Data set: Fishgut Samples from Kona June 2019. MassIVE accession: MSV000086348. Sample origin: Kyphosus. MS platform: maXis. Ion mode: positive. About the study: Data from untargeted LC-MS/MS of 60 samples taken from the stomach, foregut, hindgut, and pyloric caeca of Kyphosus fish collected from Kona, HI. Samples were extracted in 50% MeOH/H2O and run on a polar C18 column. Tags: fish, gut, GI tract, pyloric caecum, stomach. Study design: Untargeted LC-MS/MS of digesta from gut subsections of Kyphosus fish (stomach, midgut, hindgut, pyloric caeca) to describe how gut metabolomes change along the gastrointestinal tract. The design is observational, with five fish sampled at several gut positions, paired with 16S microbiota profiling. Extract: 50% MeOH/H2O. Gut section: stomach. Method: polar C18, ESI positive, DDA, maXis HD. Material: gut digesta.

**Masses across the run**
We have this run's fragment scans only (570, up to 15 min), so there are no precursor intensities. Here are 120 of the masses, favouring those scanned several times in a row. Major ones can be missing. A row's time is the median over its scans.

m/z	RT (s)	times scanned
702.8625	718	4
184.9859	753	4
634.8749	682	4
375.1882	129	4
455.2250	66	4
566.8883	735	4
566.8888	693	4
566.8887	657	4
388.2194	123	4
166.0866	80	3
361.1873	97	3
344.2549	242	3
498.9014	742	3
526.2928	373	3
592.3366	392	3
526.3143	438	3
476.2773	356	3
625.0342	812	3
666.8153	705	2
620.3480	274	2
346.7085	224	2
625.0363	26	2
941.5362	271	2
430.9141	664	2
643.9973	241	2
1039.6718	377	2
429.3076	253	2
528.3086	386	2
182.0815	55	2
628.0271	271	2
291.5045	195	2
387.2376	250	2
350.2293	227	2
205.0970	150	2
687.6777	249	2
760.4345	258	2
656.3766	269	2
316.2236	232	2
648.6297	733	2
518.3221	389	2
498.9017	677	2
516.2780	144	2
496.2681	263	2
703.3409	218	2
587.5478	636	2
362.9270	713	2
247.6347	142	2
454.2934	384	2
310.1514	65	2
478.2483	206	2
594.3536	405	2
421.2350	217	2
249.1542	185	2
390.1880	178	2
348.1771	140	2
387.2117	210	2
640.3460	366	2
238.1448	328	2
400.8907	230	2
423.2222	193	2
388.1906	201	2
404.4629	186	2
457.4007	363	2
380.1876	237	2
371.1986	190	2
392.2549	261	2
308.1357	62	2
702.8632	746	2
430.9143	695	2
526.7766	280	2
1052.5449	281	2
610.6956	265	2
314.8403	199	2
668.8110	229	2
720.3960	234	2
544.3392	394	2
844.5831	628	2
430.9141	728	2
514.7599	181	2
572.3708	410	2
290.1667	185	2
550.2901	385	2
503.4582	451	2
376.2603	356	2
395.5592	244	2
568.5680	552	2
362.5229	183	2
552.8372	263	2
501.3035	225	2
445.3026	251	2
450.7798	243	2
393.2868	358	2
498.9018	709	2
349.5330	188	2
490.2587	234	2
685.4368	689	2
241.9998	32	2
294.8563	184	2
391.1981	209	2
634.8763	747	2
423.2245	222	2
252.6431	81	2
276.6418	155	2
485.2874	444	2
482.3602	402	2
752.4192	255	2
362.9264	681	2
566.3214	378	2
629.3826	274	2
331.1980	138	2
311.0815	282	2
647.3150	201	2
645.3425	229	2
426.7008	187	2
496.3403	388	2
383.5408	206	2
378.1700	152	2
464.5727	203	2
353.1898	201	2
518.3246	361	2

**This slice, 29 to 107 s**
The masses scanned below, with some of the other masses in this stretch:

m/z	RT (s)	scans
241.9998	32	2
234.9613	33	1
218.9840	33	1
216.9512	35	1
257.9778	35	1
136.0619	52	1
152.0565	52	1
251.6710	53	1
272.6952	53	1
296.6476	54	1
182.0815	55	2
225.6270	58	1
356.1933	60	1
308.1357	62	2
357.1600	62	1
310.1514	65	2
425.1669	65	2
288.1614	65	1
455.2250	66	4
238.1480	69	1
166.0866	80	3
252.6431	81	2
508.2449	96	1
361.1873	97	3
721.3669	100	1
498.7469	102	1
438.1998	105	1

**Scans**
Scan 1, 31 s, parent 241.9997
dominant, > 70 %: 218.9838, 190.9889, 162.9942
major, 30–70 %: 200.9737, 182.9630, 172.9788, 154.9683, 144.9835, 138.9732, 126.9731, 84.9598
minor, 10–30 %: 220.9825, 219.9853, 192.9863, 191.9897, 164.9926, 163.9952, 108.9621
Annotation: Likely inorganic or metal-containing ion.

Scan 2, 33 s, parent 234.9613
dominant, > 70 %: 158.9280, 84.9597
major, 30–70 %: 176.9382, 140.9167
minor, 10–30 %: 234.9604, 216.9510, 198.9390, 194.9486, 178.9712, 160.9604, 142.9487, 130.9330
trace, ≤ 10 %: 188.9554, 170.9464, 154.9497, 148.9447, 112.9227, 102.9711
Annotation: Likely inorganic or metal-containing ion.

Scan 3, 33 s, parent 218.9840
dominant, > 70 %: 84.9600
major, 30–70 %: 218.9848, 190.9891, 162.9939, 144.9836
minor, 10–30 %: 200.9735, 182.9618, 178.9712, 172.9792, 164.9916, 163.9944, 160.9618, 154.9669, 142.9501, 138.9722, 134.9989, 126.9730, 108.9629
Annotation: Likely inorganic or metal-containing ion.

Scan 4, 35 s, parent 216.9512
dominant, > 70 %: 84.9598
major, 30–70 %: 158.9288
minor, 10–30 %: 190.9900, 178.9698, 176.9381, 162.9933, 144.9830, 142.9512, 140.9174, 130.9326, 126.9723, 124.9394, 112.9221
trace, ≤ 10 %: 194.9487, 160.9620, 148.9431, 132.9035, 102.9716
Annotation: Likely inorganic or metal-containing ion.

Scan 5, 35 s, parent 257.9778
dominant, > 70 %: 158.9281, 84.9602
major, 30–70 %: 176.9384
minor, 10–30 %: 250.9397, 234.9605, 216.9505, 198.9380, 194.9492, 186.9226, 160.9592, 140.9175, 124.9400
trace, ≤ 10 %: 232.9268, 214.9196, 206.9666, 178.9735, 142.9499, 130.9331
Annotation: Likely inorganic or metal-containing ion.

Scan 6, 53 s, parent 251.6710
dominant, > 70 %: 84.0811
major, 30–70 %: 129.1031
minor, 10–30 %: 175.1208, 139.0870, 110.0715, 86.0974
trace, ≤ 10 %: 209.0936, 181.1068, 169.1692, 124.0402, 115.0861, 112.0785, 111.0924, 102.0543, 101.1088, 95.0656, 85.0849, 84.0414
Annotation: No confident formula. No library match.

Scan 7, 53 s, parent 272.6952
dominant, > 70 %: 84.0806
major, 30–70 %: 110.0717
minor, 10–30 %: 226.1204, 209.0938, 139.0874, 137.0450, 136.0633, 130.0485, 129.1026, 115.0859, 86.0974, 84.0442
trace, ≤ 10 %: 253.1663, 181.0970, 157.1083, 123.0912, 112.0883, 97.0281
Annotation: No confident formula. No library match.

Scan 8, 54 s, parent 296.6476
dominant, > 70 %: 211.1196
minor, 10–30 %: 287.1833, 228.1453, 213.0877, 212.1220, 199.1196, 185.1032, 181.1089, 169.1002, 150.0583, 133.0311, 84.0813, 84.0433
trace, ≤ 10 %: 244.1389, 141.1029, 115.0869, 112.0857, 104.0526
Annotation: Small ions: 84.0813 C5H10N+. Often a marker: 84.0813 (lysine or pipecolate immonium); isomers are possible. No confident formula. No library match.

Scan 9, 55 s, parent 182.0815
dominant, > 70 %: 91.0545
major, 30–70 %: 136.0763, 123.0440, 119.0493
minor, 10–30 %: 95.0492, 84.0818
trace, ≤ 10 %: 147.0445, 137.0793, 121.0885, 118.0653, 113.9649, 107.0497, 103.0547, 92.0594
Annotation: [M+H]+, C9H11NO3, NC(Cc1ccc(O)cc1)C(=O)O, Tyrosine [level 2]. Belongs to Carboxylic acids and derivatives.
Assigned peaks:
- 91.0545 = C7H7+ benzyl/tropylium
- 95.0492 = C6H7O+ from *c1ccc(O)cc1
- 107.0497 = C7H7O+ hydroxybenzyl
- 119.0493 = C8H7O+ (CH5NO2 lost)
- 123.0440 = C7H7O2+ (C2H5NO lost)
- 136.0763 = C8H10NO+ tyrosine immonium
- 147.0445 = C9H7O2+ (H2O + NH3 lost)

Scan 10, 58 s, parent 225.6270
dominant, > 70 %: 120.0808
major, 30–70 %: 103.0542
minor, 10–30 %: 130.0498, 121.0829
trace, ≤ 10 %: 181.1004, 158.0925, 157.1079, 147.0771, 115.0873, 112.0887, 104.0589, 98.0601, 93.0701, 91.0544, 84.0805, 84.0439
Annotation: No confident formula. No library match.

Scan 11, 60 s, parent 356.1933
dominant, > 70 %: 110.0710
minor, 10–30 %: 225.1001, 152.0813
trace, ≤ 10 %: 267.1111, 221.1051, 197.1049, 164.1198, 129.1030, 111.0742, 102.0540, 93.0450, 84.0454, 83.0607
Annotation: [M+H]+ of C15H25N5O5; a weak lead is CCC(C)C(NC(=O)C(CO)NC(=O)C(N)Cc1cnc[nH]1)C(=O)O or something close to it.
Assigned peaks:
- 83.0607 = C4H7N2+
- 84.0454 = C4H6NO+
- 93.0450 = C5H5N2+
- 110.0710 = C5H8N3+
- 152.0813 = C7H10N3O+

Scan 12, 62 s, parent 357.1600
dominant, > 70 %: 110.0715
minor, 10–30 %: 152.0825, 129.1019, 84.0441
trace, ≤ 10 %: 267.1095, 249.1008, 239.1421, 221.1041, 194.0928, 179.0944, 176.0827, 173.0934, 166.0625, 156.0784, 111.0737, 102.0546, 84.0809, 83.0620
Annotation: Small ions: 102.0546 C4H8NO2+, 84.0809 C5H10N+, 84.0441 C4H6NO+. No confident formula. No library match.

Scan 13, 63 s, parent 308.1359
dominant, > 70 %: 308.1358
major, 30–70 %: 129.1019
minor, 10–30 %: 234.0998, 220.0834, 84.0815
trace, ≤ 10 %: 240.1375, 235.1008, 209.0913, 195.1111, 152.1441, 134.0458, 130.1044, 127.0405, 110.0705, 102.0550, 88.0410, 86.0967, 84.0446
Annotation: Candidate ion formulas, none certain: C13H18N5O4+ 0.71. Top candidate: [M+H]+ of C13H17N5O4. If C13H18N5O4+: fragments: 234.0998 C10H12N5O2+, 220.0834 C9H10N5O2+, 152.1441 C10H18N+, 110.0705 C5H8N3+, 102.0550 C4H8NO2+, 86.0967 C5H12N+, 84.0815 C5H10N+, 84.0446 C4H6NO+. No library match.

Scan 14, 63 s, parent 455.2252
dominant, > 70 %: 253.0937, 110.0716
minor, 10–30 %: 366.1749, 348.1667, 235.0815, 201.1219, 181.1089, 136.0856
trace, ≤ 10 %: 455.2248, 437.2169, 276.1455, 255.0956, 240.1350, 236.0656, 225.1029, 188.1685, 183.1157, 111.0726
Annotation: Likely formula C19H30N6O7 ([M+H]+, ion C19H31N6O7+). Class: Polypeptides.
Assigned peaks:
- 110.0716 = C5H8N3+
- 181.1089 = C8H13N4O+
- 225.1029 = C14H13N2O+
- 240.1350 = C11H18N3O3+
- 253.0937 = C10H13N4O4+
- 348.1667 = C16H22N5O4+ (C3H9NO3 lost)
- 437.2169 = C19H29N6O6+ (H2O lost)
- 455.2248 = C19H31N6O7+ precursor

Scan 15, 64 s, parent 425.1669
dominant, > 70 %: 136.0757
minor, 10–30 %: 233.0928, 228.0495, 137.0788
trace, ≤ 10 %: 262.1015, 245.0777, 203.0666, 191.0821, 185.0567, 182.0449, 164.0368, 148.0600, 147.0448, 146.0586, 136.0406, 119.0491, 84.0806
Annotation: [M+H]+ of C18H24N4O8; a weak lead is Tyr-Asn-Glu, NC(=O)CC(NC(=O)C(N)Cc1ccc(O)cc1)C(=O)NC(CCC(=O)O)C(=O)O or something close to it.
Assigned peaks:
- 84.0806 = C5H10N+
- 119.0491 = C8H7O+
- 136.0757 = C8H10NO+
- 147.0448 = C9H7O2+
- 148.0600 = C5H10NO4+
- 182.0449 = C8H8NO4+
- 185.0567 = C7H9N2O4+
- 191.0821 = C10H11N2O2+
- 203.0666 = C7H11N2O5+
- 233.0928 = C12H13N2O3+ (C6H12N2O5 lost)
- 245.0777 = C9H13N2O6+ (C9H12N2O2 lost)

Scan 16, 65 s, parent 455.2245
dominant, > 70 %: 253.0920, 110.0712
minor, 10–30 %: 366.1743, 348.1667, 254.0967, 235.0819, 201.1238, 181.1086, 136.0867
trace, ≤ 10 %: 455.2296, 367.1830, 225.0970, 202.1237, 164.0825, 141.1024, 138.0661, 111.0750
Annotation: Likely formula C19H30N6O7 ([M+H]+, ion C19H31N6O7+). Class: Polypeptides.
Assigned peaks:
- 110.0712 = C5H8N3+
- 136.0867 = C7H10N3+
- 138.0661 = C6H8N3O+
- 141.1024 = C7H13N2O+
- 164.0825 = C8H10N3O+
- 181.1086 = C8H13N4O+
- 201.1238 = C9H17N2O3+
- 202.1237 = C13H16NO+
- 225.0970 = C8H17O7+
- 348.1667 = C16H22N5O4+ (C3H9NO3 lost)
- 455.2296 = C19H31N6O7+ precursor

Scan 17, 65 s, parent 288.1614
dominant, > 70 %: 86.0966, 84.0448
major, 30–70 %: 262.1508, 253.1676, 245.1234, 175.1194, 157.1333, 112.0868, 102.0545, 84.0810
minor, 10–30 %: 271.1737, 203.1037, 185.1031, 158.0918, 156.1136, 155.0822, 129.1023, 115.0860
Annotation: Small ions: 102.0545 C4H8NO2+, 86.0966 C5H12N+, 84.0810 C5H10N+, 84.0448 C4H6NO+. Often a marker: 86.0966 (leucine or isoleucine immonium), 84.0810 (lysine or pipecolate immonium), 84.0448 (glutamate or glutamine fragment); isomers are possible. No confident formula. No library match.

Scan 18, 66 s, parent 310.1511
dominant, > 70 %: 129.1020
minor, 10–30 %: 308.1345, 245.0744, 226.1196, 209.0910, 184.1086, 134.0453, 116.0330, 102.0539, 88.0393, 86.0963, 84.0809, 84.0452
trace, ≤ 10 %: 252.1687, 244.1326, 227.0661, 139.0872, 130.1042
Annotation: Small ions: 139.0872 C7H11N2O+, 88.0393 C3H6NO2+, 86.0963 C5H12N+, 84.0809 C5H10N+, 84.0452 C4H6NO+. Often a marker: 86.0963 (leucine or isoleucine immonium), 84.0809 (lysine or pipecolate immonium), 84.0452 (glutamate or glutamine fragment); isomers are possible. Candidate ion formulas, none certain: C13H20N5O4+ 0.30. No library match.

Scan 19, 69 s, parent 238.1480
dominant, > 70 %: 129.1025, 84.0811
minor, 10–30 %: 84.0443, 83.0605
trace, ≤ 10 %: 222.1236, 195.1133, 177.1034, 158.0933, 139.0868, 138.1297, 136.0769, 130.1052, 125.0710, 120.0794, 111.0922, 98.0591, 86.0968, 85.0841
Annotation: Small ions: 86.0968 C5H12N+. No confident formula. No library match.

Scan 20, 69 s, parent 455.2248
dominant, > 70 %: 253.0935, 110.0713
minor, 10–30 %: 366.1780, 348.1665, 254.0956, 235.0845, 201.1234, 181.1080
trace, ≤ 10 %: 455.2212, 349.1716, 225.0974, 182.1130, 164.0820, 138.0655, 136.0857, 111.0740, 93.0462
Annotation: Likely formula C19H30N6O7 ([M+H]+, ion C19H31N6O7+). Class: Polypeptides.
Assigned peaks:
- 110.0713 = C5H8N3+
- 138.0655 = C6H8N3O+
- 164.0820 = C8H10N3O+
- 201.1234 = C9H17N2O3+
- 253.0935 = C10H13N4O4+
- 348.1665 = C16H22N5O4+ (C3H9NO3 lost)
- 366.1780 = C16H24N5O5+ (C3H7NO2 lost)
- 455.2212 = C19H31N6O7+ precursor

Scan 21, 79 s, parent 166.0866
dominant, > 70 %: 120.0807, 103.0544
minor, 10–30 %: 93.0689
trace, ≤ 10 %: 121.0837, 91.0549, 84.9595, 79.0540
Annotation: C9H11NO2, seen as [M+H]+. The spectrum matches Phenylalanine, NC(Cc1ccccc1)C(=O)O (MSI level 2). Class: Organic acids and derivatives > Carboxylic acids and derivatives.
Assigned peaks:
- 79.0540 = C6H7+ from *c1ccccc1
- 91.0549 = C7H7+ benzyl/tropylium
- 103.0544 = C8H7+ (CH5NO2 lost)

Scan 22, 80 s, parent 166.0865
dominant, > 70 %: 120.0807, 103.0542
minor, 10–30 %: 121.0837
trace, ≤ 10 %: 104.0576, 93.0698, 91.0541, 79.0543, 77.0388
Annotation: Phenylalanine, C9H11NO2, [M+H]+, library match (level 2). SMILES NC(Cc1ccccc1)C(=O)O. Class: Organic acids and derivatives / Carboxylic acids and derivatives.
Assigned peaks:
- 79.0543 = C6H7+ from *c1ccccc1
- 91.0541 = C7H7+ benzyl/tropylium
- 93.0698 = C7H9+ from *Cc1ccccc1
- 103.0542 = C8H7+ (CH5NO2 lost)

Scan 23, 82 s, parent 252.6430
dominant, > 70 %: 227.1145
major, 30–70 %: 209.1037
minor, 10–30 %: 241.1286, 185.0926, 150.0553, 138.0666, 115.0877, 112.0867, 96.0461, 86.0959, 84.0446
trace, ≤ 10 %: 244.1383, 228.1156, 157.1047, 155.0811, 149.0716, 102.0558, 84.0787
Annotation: No confident formula. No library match.

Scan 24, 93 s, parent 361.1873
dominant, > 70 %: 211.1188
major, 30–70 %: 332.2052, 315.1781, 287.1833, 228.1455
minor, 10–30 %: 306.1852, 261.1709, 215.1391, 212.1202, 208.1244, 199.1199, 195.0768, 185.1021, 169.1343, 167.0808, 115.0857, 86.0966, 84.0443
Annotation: Small ions: 169.1343 C9H17N2O+, 86.0966 C5H12N+, 84.0443 C4H6NO+. Often a marker: 84.0443 (glutamate or glutamine fragment); isomers are possible. No confident formula. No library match.

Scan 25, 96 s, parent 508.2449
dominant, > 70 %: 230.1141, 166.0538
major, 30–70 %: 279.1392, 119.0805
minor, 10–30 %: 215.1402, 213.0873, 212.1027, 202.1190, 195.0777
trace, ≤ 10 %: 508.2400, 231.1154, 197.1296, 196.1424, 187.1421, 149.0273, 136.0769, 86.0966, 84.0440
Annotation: Likely formula C20H37N5O8S ([M+H]+, ion C20H38N5O8S+).
Possible structures for C20H37N5O8S [M+H]+ (probability):
- CCC(C)C(NC(=O)C(NC(=O)C(N)CCC(N)=O)C(C)O)C(=O)NC(CCS(C)=O)C(=O)O (in silico): 0.12
- CCC(C)C(NC(=O)C(CCS(C)=O)NC(=O)C(NC(=O)C(N)CCC(N)=O)C(C)O)C(=O)O (in silico): 0.03
- other: 0.85
Assigned peaks:
- 84.0440 = C4H6NO+
- 86.0966 = C5H12N+
- 149.0273 = C5H9O3S+
- 166.0538 = C5H12NO3S+
- 195.0777 = C9H11N2O3+
- 197.1296 = C10H17N2O2+
- 202.1190 = C8H16N3O3+
- 212.1027 = C9H14N3O3+
- 213.0873 = C9H13N2O4+
- 215.1402 = C10H19N2O3+
- 230.1141 = C9H16N3O4+
- 508.2400 = C20H38N5O8S+ precursor

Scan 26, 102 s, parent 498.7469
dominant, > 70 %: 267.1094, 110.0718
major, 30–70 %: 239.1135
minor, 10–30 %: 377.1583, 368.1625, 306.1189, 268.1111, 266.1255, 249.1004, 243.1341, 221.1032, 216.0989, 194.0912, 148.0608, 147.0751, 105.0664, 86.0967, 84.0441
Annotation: Small ions: 86.0967 C5H12N+, 84.0441 C4H6NO+. Often a marker: 86.0967 (leucine or isoleucine immonium), 84.0441 (glutamate or glutamine fragment); isomers are possible. No confident formula. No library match.

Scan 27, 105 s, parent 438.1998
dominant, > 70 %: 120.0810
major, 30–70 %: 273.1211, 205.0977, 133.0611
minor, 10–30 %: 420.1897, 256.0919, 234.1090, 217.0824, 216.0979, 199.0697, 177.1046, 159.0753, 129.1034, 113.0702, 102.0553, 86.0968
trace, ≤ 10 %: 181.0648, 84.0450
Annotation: Ion formula probably C19H28N5O7+. Class: Polypeptides.
Possible structures for C19H27N5O7 [M+H]+ (probability):
- CC(O)C(NC(=O)C(N)Cc1ccccc1)C(=O)NCC(=O)NC(CC(N)=O)C(=O)O: 0.10
- CC(O)C(NC(=O)CNC(=O)C(N)Cc1ccccc1)C(=O)NC(CC(N)=O)C(=O)O (in silico): 0.04
- other: 0.86
Assigned peaks:
- 84.0450 = C4H6NO+
- 86.0968 = C5H12N+
- 102.0553 = C4H8NO2+
- 113.0702 = C5H9N2O+
- 133.0611 = C4H9N2O3+
- 181.0648 = C13H9O+
- 205.0977 = C11H13N2O2+
- 216.0979 = C8H14N3O4+
- 217.0824 = C8H13N2O5+
- 234.1090 = C8H16N3O5+
- 256.0919 = C10H14N3O5+ (C9H14N2O2 lost)
- 420.1897 = C19H26N5O6+ (H2O lost)

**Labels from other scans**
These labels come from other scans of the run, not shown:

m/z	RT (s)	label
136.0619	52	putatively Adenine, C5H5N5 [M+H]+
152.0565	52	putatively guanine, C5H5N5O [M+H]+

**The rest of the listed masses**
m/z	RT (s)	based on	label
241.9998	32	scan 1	probably an inorganic or metal-containing ion
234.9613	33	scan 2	probably an inorganic or metal-containing ion
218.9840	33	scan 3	probably an inorganic or metal-containing ion
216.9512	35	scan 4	probably an inorganic or metal-containing ion
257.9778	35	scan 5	probably an inorganic or metal-containing ion
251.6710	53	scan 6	unlabelled
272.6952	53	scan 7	unlabelled
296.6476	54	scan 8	unlabelled
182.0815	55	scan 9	putatively Tyrosine, C9H11NO3 [M+H]+
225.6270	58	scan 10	unlabelled
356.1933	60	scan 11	tentatively CCC(C)C(NC(=O)C(CO)NC(=O)C(N)Cc1cnc[nH]1)C(=O)O or an isomer, C15H25N5O5 [M+H]+
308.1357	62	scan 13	unlabelled
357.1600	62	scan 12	unlabelled
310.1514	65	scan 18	unlabelled
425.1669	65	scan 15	tentatively Tyr-Asn-Glu or an isomer, C18H24N4O8 [M+H]+
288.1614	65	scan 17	unlabelled
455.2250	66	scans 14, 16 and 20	probably C19H30N6O7 [M+H]+
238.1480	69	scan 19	unlabelled
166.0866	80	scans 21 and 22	putatively Phenylalanine, C9H11NO2 [M+H]+
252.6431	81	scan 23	unlabelled
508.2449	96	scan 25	probably C20H37N5O8S [M+H]+
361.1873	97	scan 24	unlabelled
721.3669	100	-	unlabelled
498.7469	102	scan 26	unlabelled
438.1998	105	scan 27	tentatively C19H28N5O7+